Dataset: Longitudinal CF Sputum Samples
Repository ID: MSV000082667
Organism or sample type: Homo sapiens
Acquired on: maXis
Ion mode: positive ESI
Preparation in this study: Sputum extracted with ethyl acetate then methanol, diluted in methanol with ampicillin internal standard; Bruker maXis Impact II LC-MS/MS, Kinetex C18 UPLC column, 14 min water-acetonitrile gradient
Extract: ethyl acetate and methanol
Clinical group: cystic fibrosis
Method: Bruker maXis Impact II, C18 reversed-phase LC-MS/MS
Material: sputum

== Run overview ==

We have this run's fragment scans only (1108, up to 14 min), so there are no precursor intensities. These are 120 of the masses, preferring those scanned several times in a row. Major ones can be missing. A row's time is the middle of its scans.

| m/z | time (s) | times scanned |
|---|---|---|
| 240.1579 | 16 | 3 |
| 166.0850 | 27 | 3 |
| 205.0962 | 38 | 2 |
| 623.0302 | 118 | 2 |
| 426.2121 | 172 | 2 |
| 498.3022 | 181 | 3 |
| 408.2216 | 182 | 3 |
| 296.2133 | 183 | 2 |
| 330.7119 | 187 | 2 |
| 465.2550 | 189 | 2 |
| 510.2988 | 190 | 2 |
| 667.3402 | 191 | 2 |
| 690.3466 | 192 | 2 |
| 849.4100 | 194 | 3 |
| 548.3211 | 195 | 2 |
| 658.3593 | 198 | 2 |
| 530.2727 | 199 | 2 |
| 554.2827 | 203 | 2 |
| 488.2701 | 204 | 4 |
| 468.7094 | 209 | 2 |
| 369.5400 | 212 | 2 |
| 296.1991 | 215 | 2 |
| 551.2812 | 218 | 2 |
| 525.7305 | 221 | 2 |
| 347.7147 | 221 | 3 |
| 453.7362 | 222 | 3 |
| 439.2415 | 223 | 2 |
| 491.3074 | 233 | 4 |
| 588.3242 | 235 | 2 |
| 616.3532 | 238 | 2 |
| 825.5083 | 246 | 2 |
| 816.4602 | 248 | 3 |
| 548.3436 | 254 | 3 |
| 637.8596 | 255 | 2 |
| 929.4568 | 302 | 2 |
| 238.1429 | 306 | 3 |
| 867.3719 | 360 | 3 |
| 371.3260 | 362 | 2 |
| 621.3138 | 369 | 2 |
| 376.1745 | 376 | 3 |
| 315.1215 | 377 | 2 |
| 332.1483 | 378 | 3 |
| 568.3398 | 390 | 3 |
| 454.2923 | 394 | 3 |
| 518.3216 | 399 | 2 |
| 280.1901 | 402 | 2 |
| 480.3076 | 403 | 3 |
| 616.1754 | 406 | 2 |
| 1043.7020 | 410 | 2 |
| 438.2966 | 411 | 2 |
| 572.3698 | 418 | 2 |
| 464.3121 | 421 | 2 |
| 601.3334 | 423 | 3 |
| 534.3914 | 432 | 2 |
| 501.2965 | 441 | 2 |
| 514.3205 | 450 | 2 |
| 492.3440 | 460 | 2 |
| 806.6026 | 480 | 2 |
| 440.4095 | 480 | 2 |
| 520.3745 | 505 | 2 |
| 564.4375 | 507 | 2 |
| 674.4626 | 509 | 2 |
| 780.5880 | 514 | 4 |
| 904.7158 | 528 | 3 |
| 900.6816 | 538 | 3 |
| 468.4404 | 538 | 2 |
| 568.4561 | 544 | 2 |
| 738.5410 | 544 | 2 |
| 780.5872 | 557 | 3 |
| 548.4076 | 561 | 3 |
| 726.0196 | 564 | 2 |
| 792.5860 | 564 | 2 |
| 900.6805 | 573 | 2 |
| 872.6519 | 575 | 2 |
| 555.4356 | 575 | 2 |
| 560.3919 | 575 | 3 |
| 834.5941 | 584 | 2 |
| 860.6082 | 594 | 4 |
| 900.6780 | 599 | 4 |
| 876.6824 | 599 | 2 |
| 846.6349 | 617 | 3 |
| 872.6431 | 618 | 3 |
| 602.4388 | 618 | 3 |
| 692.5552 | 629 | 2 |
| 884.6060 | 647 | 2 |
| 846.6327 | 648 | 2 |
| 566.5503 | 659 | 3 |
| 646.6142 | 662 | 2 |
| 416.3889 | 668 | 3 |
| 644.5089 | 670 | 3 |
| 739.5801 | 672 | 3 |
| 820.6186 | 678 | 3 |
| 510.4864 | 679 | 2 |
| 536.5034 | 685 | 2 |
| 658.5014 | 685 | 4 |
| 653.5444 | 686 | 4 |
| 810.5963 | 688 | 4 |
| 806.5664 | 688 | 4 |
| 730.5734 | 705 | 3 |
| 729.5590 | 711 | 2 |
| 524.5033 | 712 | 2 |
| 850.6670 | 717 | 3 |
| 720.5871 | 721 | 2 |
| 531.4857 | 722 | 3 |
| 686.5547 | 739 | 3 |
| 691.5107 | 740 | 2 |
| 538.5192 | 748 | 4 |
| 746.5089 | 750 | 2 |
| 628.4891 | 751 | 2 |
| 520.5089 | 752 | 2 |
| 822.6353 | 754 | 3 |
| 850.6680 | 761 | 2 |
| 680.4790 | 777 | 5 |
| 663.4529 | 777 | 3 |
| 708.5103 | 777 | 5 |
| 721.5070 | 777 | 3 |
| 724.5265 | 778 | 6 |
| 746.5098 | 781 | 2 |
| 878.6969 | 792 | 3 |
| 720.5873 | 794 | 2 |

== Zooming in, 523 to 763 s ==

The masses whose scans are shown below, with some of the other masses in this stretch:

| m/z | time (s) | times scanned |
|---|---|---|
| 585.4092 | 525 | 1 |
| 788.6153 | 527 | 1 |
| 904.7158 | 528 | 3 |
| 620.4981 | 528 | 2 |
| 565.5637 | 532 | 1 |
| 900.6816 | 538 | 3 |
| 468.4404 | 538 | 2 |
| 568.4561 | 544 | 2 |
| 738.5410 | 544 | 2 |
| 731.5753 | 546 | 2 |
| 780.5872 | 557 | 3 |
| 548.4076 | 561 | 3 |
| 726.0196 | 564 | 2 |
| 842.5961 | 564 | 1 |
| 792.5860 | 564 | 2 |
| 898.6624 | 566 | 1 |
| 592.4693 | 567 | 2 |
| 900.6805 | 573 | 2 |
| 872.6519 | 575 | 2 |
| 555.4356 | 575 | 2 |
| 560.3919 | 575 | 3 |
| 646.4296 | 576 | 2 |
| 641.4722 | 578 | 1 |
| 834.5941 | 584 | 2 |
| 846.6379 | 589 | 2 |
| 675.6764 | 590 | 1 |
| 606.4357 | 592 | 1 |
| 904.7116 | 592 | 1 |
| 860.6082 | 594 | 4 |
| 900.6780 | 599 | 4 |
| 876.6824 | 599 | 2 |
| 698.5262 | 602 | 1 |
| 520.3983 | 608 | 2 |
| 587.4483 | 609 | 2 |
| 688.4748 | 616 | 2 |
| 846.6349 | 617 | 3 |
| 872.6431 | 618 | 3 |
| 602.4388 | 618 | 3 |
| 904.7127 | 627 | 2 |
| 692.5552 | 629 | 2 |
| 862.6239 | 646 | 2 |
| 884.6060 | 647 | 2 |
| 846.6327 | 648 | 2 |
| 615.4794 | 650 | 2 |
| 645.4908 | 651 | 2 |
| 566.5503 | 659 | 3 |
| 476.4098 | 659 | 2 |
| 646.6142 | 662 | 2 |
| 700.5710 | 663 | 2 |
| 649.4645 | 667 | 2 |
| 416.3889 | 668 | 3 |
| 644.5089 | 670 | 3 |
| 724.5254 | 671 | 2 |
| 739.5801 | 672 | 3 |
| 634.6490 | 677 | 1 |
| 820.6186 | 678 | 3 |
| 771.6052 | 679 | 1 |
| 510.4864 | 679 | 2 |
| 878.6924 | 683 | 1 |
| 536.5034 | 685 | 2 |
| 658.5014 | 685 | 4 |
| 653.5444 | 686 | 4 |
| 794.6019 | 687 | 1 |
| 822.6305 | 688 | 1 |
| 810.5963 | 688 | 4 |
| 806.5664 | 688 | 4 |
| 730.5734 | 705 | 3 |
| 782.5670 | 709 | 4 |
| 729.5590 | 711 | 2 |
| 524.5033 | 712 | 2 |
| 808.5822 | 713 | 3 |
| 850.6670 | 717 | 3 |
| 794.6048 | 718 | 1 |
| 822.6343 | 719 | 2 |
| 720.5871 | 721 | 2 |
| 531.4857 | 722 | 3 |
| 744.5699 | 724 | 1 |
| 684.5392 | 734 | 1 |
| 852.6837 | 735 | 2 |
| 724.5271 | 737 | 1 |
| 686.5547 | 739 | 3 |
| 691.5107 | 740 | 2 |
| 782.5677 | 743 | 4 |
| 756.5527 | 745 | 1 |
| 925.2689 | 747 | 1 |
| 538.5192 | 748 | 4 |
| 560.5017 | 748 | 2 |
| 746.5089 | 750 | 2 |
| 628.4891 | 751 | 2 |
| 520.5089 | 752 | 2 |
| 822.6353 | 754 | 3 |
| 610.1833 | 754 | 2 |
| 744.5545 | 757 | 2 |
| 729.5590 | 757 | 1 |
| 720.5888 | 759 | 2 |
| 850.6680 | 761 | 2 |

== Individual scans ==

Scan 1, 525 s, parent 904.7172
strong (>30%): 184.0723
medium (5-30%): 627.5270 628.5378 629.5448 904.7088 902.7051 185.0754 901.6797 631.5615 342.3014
A weak lead: PC O-46:6, C54H98NO7P, [M+H]+. This scan alone may not settle the call.
Peak formulas, by exact mass: 627.5270 = C41H71O4+ | 628.5378 = C37H75NO4P+ | 629.5448 = C41H73O4+ | 631.5615 = C41H75O4+

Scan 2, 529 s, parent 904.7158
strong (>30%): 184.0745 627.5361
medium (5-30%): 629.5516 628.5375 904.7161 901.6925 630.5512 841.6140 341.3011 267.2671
A weak lead: PC O-46:6, C54H98NO7P, [M+H]+.
Peak formulas, by exact mass: 267.2671 = C18H35O+ | 341.3011 = C21H41O3+ | 630.5512 = C37H77NO4P+ | 904.7161 = precursor

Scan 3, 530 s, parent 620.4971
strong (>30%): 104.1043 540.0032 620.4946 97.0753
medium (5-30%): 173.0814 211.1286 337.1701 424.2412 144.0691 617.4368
Best ion formula, uncertain: C34H71NO6P+. This scan alone may not settle the call. Much of the strong signal is not assigned to this ion.

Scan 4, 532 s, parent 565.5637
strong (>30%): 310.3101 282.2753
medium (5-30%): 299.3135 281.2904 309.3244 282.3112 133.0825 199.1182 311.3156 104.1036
Best ion formula, uncertain: C36H73N2O2+. This spectrum alone may not be enough to confirm it. Much of the strong signal is not assigned to this ion.

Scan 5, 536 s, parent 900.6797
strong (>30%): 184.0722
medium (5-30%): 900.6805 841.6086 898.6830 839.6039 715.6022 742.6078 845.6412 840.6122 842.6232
A weak lead: PC O-46:8, C54H94NO7P, [M+H]+.
Peak formulas, by exact mass: 742.6078 = C43H85NO6P+ | 841.6086 = C51H86O7P+ (loss of C3H9N) | 900.6805 = precursor

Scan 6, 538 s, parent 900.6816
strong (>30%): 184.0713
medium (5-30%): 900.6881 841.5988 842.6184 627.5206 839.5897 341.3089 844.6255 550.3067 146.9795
A weak lead: PC O-46:8, C54H94NO7P, [M+H]+.

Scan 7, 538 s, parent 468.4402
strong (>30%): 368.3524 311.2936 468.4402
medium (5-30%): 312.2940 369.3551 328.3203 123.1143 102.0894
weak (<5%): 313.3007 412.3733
Composition C29H58NO3+; not identified further. This scan alone may not settle the call.

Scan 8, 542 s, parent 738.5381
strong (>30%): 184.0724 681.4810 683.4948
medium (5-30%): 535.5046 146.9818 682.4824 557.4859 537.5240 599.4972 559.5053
Likely formula C42H76NO7P ([M+H]+, ion C42H77NO7P+). Likely class: Glycerophospholipids.
Peak formulas, by exact mass: 535.5046 = C35H67O3+ | 537.5240 = C38H67N+• | 557.4859 = C37H65O3+ | 559.5053 = C37H67O3+ | 599.4972 = C39H67O4+ | 681.4810 = C39H70O7P+ (loss of C3H7N) | 683.4948 = C39H72O7P+ (loss of C3H5N)

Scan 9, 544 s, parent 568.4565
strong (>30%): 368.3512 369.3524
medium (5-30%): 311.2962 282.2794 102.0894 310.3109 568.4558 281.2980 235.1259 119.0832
Best ion formula, uncertain: C33H62NO6+. This scan alone may not settle the call.

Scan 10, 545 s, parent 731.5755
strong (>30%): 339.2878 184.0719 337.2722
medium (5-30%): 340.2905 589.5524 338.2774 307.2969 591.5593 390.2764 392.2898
Composition C41H81NO7P+; not identified further. Likely class: Glycerophospholipids. What was isolated is the M+1 isotope of that ion.

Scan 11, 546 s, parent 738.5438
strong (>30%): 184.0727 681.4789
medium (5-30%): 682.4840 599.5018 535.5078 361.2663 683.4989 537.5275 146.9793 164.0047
Likely formula C42H76NO7P ([M+H]+, ion C42H77NO7P+). Likely class: Glycerophospholipids.
Peak formulas, by exact mass: 599.5018 = C39H67O4+ | 681.4789 = C39H70O7P+ (loss of C3H7N)

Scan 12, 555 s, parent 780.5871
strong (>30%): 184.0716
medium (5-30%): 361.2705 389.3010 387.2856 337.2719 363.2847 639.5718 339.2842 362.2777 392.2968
Best ion formula, uncertain: C45H83NO7P+. Likely class: Glycerophospholipids.
Peak formulas, by exact mass: 337.2719 = C21H37O3+ | 361.2705 = C23H37O3+ | 362.2777 = C19H41NO3P+ | 363.2847 = C23H39O3+ | 387.2856 = C25H39O3+ | 389.3010 = C25H41O3+

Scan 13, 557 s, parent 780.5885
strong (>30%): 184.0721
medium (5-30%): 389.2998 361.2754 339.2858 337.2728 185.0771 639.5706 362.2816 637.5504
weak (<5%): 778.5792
Best ion formula, uncertain: C45H83NO7P+. Likely class: Glycerophospholipids.
Peak formulas, by exact mass: 337.2728 = C21H37O3+ | 339.2858 = C21H39O3+ | 361.2754 = C26H35N+•

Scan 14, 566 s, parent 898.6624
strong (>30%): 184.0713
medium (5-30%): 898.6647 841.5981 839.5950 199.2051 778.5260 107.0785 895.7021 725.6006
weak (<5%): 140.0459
A weak lead: PC O-46:9, C54H92NO7P, [M+H]+. This scan alone may not settle the call.
Peak formulas, by exact mass: 140.0459 = C3H11NO3P+ | 199.2051 = C13H27O+ | 898.6647 = precursor

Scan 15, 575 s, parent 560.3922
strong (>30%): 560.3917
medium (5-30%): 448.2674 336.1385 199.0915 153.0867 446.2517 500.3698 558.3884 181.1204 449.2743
Best ion formula, uncertain: C33H54NO6+.

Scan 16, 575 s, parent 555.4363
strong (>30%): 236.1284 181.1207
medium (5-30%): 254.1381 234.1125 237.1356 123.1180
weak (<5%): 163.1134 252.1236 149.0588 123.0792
Formula candidates: C31H59N2O6+, score 0.28.

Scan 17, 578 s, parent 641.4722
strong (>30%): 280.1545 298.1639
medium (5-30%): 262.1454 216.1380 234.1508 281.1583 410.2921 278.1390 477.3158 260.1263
Best ion formula, uncertain: C35H65N2O8+.
Peak formulas, by exact mass: 216.1380 = C14H18NO+ | 260.1263 = C15H18NO3+ | 262.1454 = C18H18N2+• | 278.1390 = C18H18N2O+• | 280.1545 = C18H20N2O+• | 298.1639 = C15H24NO5+ | 477.3158 = C23H45N2O8+

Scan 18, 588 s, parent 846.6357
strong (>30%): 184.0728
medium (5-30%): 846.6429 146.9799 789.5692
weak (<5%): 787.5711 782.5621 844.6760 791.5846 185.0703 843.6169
A weak lead: PC O-42:7, C50H88NO7P, [M+H]+. This scan alone may not settle the call.
Peak formulas, by exact mass: 789.5692 = C47H82O7P+ (loss of C3H7N)

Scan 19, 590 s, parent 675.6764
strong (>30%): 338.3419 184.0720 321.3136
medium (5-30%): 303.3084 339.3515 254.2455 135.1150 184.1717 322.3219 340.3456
Possibly a dimer of the ion at 338.3419. Low-mass fragments fit 135.1150 C10H15+.

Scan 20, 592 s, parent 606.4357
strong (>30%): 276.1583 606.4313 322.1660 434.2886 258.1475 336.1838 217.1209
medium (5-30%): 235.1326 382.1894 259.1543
Unknown.

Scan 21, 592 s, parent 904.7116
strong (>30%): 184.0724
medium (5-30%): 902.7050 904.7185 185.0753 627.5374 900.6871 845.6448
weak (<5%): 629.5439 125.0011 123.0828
Likely formula C54H98NO7P ([M+H]+, ion C54H99NO7P+). Likely class: Glycerophospholipids.
Peak formulas, by exact mass: 629.5439 = C41H73O4+ | 904.7185 = precursor

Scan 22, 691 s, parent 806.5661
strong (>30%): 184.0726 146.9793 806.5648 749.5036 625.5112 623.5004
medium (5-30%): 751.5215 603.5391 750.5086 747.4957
A weak lead: PC 38:6, C46H80NO8P, [M+H]+.
Peak formulas, by exact mass: 623.5004 = C41H67O4+ | 749.5036 = C43H74O8P+ (loss of C3H7N) | 751.5215 = C43H76O8P+ (loss of C3H5N) | 806.5648 = precursor

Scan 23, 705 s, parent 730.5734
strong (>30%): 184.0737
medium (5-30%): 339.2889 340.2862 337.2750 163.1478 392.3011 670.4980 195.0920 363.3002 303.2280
Best ion formula, uncertain: C41H81NO7P+.
Peak formulas, by exact mass: 163.1478 = C12H19+ | 303.2280 = C20H31O2+

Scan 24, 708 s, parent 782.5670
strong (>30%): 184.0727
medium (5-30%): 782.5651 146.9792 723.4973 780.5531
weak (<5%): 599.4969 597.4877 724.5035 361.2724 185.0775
Best ion formula, uncertain: C44H81NO8P+. Likely class: Glycerophospholipids.
Peak formulas, by exact mass: 599.4969 = C39H67O4+ | 782.5651 = precursor

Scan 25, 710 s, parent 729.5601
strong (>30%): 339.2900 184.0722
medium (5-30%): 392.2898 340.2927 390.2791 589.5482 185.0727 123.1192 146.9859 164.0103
Best ion formula, uncertain: C41H79NO7P+. What was isolated is the M+1 isotope of that ion.

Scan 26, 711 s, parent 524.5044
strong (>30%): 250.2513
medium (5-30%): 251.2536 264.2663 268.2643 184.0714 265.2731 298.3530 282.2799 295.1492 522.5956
Best ion formula, uncertain: C33H66NO3+. This scan alone may not settle the call.
Peak formulas, by exact mass: 250.2513 = C17H32N+ | 264.2663 = C18H34N+

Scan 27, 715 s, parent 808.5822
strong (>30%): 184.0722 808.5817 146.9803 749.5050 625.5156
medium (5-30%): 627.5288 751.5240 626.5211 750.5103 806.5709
Probably PC 38:5, C46H82NO8P, as [M+H]+. This scan alone may not settle the call.
Peak formulas, by exact mass: 626.5211 = C37H73NO4P+ | 627.5288 = C41H71O4+ | 749.5050 = C43H74O8P+ (loss of C3H9N) | 751.5240 = C43H76O8P+ (loss of C3H7N) | 808.5817 = precursor

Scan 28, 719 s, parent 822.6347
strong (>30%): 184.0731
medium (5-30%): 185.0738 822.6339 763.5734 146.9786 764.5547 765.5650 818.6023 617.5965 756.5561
Probably PC O-40:5, C48H88NO7P, as [M+H]+.
Peak formulas, by exact mass: 764.5547 = C44H79NO7P+ (loss of C4H10) | 822.6339 = precursor

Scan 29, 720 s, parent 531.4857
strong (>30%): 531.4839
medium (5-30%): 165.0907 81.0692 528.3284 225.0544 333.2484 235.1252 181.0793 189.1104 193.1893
Best ion formula, uncertain: C32H64N2NaO2+. Another ion of the same compound would help confirm this.

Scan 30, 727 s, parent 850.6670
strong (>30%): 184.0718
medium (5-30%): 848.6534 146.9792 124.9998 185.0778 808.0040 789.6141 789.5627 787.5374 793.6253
Probably PC O-42:5, C50H92NO7P, as [M+H]+.
Peak formulas, by exact mass: 124.9998 = C2H6O4P+ | 789.6141 = C48H86O6P+ (loss of C2H7NO)

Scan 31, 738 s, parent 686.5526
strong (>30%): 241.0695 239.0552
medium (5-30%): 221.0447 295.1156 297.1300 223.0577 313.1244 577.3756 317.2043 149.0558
Best ion formula, uncertain: C39H76NO8+. This scan alone may not settle the call.
Peak formulas, by exact mass: 223.0577 = C11H11O5+ | 241.0695 = C11H13O6+ | 295.1156 = C15H19O6+ | 297.1300 = C15H21O6+ | 313.1244 = C15H21O7+

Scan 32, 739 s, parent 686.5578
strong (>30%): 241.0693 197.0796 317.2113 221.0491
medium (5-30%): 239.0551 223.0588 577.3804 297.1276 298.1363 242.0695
Best ion formula, uncertain: C39H76NO8+. This scan alone may not settle the call.
Peak formulas, by exact mass: 197.0796 = C10H13O4+ | 223.0588 = C11H11O5+ | 241.0693 = C11H13O6+ | 317.2113 = C23H27N+•

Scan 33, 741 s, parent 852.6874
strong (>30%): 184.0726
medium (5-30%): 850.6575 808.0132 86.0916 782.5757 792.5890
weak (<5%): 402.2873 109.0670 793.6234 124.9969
Likely formula C50H94NO7P ([M+H]+, ion C50H95NO7P+). This scan alone may not settle the call.

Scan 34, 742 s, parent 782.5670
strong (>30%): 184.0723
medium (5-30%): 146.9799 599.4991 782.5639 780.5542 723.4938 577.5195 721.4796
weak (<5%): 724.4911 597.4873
Best ion formula, uncertain: C44H81NO8P+. Likely class: Glycerophospholipids.
Peak formulas, by exact mass: 599.4991 = C39H67O4+ | 723.4938 = C41H72O8P+ (loss of C3H9N) | 782.5639 = precursor

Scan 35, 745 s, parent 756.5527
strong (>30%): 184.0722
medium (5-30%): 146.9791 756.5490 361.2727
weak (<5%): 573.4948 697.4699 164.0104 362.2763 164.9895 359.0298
Likely formula C42H78NO8P ([M+H]+, ion C42H79NO8P+). Likely class: Glycerophospholipids.
Peak formulas, by exact mass: 361.2727 = C23H37O3+ | 573.4948 = C34H70O4P+

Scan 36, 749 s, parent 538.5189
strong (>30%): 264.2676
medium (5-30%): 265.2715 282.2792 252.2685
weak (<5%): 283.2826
Level 3: Cer 18:1;O2/16:0 | C34H67NO3 | [M+H]+.
Peak formulas, by exact mass: 264.2676 = C18H34N+

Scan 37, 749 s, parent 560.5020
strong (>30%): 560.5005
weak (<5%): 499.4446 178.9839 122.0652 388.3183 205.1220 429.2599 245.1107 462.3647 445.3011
Elutes with scan 36, and the two masses fit one molecule, C34H67NO3, as [M+H]+ there and [M+Na]+ here. So this ion is probably C34H67NNaO3+.

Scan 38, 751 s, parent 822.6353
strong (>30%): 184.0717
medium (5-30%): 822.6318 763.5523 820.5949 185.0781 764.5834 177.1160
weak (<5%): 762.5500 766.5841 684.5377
Likely formula C48H88NO7P ([M+H]+, ion C48H89NO7P+). Likely class: Glycerophospholipids.

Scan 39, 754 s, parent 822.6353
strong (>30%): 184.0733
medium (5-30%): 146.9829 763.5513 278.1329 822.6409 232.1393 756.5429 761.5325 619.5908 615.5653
Probably PC O-40:5, C48H88NO7P, as [M+H]+.
Peak formulas, by exact mass: 146.9829 = C4H4O4P+ | 615.5653 = C41H75O3+ | 822.6409 = precursor

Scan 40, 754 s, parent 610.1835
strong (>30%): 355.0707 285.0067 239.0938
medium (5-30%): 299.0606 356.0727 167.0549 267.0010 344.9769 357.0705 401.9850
Likely siloxane background ion. This scan alone may not settle the call.

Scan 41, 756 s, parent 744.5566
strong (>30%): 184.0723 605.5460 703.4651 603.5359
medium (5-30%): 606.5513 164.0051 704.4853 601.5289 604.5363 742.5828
Composition C41H79NO8P+; not identified further. Likely class: Glycerophospholipids. This scan alone may not settle the call.
Peak formulas, by exact mass: 601.5289 = C36H74O4P+ | 605.5460 = C39H73O4+

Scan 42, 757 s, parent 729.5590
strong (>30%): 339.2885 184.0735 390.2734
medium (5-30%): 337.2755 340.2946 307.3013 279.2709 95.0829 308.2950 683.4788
Best ion formula, uncertain: C41H79NO7P+. What was isolated is the M+1 isotope of that ion.

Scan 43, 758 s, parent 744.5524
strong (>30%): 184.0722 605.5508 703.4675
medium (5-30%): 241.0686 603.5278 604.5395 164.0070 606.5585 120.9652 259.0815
Composition C41H79NO8P+; not identified further.

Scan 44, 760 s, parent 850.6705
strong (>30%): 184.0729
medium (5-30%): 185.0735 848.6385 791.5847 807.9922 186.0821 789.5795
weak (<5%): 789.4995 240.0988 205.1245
Probably PC O-42:5, C50H92NO7P, as [M+H]+. This scan alone may not settle the call.
Peak formulas, by exact mass: 791.5847 = C47H84O7P+ (loss of C3H9N)

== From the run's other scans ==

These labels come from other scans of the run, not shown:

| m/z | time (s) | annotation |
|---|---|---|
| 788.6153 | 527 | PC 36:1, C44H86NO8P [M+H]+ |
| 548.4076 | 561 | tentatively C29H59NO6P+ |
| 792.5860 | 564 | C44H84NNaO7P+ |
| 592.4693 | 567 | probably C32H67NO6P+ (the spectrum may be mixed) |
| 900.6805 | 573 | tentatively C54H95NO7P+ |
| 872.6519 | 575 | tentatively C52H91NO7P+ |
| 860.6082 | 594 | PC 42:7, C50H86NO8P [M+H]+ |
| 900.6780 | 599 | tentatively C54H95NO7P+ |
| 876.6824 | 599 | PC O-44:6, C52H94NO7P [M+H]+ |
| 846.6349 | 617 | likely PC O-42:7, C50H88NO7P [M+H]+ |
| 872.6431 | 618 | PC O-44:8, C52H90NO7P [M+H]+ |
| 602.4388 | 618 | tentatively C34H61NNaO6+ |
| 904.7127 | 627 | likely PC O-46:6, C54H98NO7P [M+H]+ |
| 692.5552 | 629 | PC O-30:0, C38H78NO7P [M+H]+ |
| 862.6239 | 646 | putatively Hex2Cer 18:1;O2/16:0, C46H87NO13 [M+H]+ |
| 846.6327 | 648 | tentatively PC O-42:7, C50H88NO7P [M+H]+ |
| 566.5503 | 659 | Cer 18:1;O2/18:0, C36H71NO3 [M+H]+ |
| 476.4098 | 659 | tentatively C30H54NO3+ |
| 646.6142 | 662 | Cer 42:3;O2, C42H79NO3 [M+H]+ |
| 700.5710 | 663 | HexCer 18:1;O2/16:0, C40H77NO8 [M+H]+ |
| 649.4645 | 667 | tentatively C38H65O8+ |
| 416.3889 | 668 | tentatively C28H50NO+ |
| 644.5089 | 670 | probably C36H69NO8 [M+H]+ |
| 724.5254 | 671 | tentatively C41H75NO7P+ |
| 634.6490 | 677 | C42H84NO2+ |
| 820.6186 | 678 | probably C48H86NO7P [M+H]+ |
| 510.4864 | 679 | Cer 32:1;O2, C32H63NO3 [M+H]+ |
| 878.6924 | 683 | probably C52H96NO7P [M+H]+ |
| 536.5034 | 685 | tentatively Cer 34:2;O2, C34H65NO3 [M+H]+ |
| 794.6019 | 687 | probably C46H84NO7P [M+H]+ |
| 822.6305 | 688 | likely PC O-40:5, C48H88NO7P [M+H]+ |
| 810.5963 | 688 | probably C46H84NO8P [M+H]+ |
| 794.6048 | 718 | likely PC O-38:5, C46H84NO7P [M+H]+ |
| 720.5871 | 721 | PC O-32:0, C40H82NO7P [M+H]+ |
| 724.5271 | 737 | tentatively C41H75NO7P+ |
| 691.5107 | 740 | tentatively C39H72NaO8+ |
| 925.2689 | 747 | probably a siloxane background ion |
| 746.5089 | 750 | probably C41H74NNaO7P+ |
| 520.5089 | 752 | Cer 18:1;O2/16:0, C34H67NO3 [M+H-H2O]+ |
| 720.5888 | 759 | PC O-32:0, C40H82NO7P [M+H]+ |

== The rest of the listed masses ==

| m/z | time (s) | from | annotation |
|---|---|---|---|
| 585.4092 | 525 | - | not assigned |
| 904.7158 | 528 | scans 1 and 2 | tentatively PC O-46:6, C54H98NO7P [M+H]+ |
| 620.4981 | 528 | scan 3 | tentatively C34H71NO6P+ (the spectrum may be mixed) |
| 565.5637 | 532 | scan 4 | tentatively C36H73N2O2+ (the spectrum may be mixed) |
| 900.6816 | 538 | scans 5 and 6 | tentatively PC O-46:8, C54H94NO7P [M+H]+ |
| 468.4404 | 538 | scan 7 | probably C29H58NO3+ |
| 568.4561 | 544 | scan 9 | tentatively C33H62NO6+ |
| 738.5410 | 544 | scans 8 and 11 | probably C42H76NO7P [M+H]+ |
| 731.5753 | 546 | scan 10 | perhaps an isotope peak of C41H81NO7P+ |
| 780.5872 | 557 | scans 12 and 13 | tentatively C45H83NO7P+ |
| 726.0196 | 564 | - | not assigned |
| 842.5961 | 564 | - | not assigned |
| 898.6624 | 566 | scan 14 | tentatively PC O-46:9, C54H92NO7P [M+H]+ |
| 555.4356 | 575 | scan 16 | not assigned |
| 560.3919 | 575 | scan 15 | tentatively C33H54NO6+ |
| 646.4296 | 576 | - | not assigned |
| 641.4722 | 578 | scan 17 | tentatively C35H65N2O8+ |
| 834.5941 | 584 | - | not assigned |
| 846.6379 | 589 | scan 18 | tentatively PC O-42:7, C50H88NO7P [M+H]+ |
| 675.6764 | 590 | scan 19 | not assigned |
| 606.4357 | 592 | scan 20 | not assigned |
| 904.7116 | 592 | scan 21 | probably C54H98NO7P [M+H]+ |
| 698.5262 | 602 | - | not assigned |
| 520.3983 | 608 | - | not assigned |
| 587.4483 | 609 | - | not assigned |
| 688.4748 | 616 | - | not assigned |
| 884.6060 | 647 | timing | probably [M+Na]+ of the molecule that gives 862.6239 (putatively Hex2Cer 18:1;O2/16:0) |
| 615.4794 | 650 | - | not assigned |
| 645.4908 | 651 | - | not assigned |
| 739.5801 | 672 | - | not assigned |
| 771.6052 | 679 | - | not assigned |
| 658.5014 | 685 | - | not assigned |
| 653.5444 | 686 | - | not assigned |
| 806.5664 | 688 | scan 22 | tentatively PC 38:6, C46H80NO8P [M+H]+ |
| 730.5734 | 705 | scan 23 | tentatively C41H81NO7P+ |
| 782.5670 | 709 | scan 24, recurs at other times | tentatively C44H81NO8P+ (perhaps background, or a peak's tail) |
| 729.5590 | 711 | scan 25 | perhaps an isotope peak of C41H79NO7P+ |
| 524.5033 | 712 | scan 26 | tentatively C33H66NO3+ |
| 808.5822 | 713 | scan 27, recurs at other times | likely PC 38:5, C46H82NO8P [M+H]+ (perhaps background, or a peak's tail) |
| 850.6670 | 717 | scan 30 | likely PC O-42:5, C50H92NO7P [M+H]+ |
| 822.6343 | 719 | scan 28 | likely PC O-40:5, C48H88NO7P [M+H]+ |
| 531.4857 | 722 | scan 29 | tentatively C32H64N2NaO2+ |
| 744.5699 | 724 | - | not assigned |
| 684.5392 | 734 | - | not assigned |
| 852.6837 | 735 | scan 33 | probably C50H94NO7P [M+H]+ |
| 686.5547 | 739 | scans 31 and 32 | tentatively C39H76NO8+ |
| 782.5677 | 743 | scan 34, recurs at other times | tentatively C44H81NO8P+ (perhaps background, or a peak's tail) |
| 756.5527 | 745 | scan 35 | probably C42H78NO8P [M+H]+ |
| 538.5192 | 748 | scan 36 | Cer 18:1;O2/16:0, C34H67NO3 [M+H]+ |
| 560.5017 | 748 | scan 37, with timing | probably [M+Na]+ of the molecule that gives 538.5192 (Cer 18:1;O2/16:0) |
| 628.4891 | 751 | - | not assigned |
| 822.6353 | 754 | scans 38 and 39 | likely PC O-40:5, C48H88NO7P [M+H]+ |
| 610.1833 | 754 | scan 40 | probably a siloxane background ion |
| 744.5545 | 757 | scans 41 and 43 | probably C41H79NO8P+ |
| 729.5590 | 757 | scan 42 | perhaps an isotope peak of C41H79NO7P+ |
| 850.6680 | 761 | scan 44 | likely PC O-42:5, C50H92NO7P [M+H]+ |

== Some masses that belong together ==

- At 646 s, 2 masses probably come from one molecule, putatively Hex2Cer 18:1;O2/16:0 (C46H87NO13): 862.6239 [M+H]+ and 884.6060 [M+Na]+.
- At 748 s, 2 masses probably come from one molecule, Cer 18:1;O2/16:0 (C34H67NO3): 538.5192 [M+H]+ and 560.5017 [M+Na]+.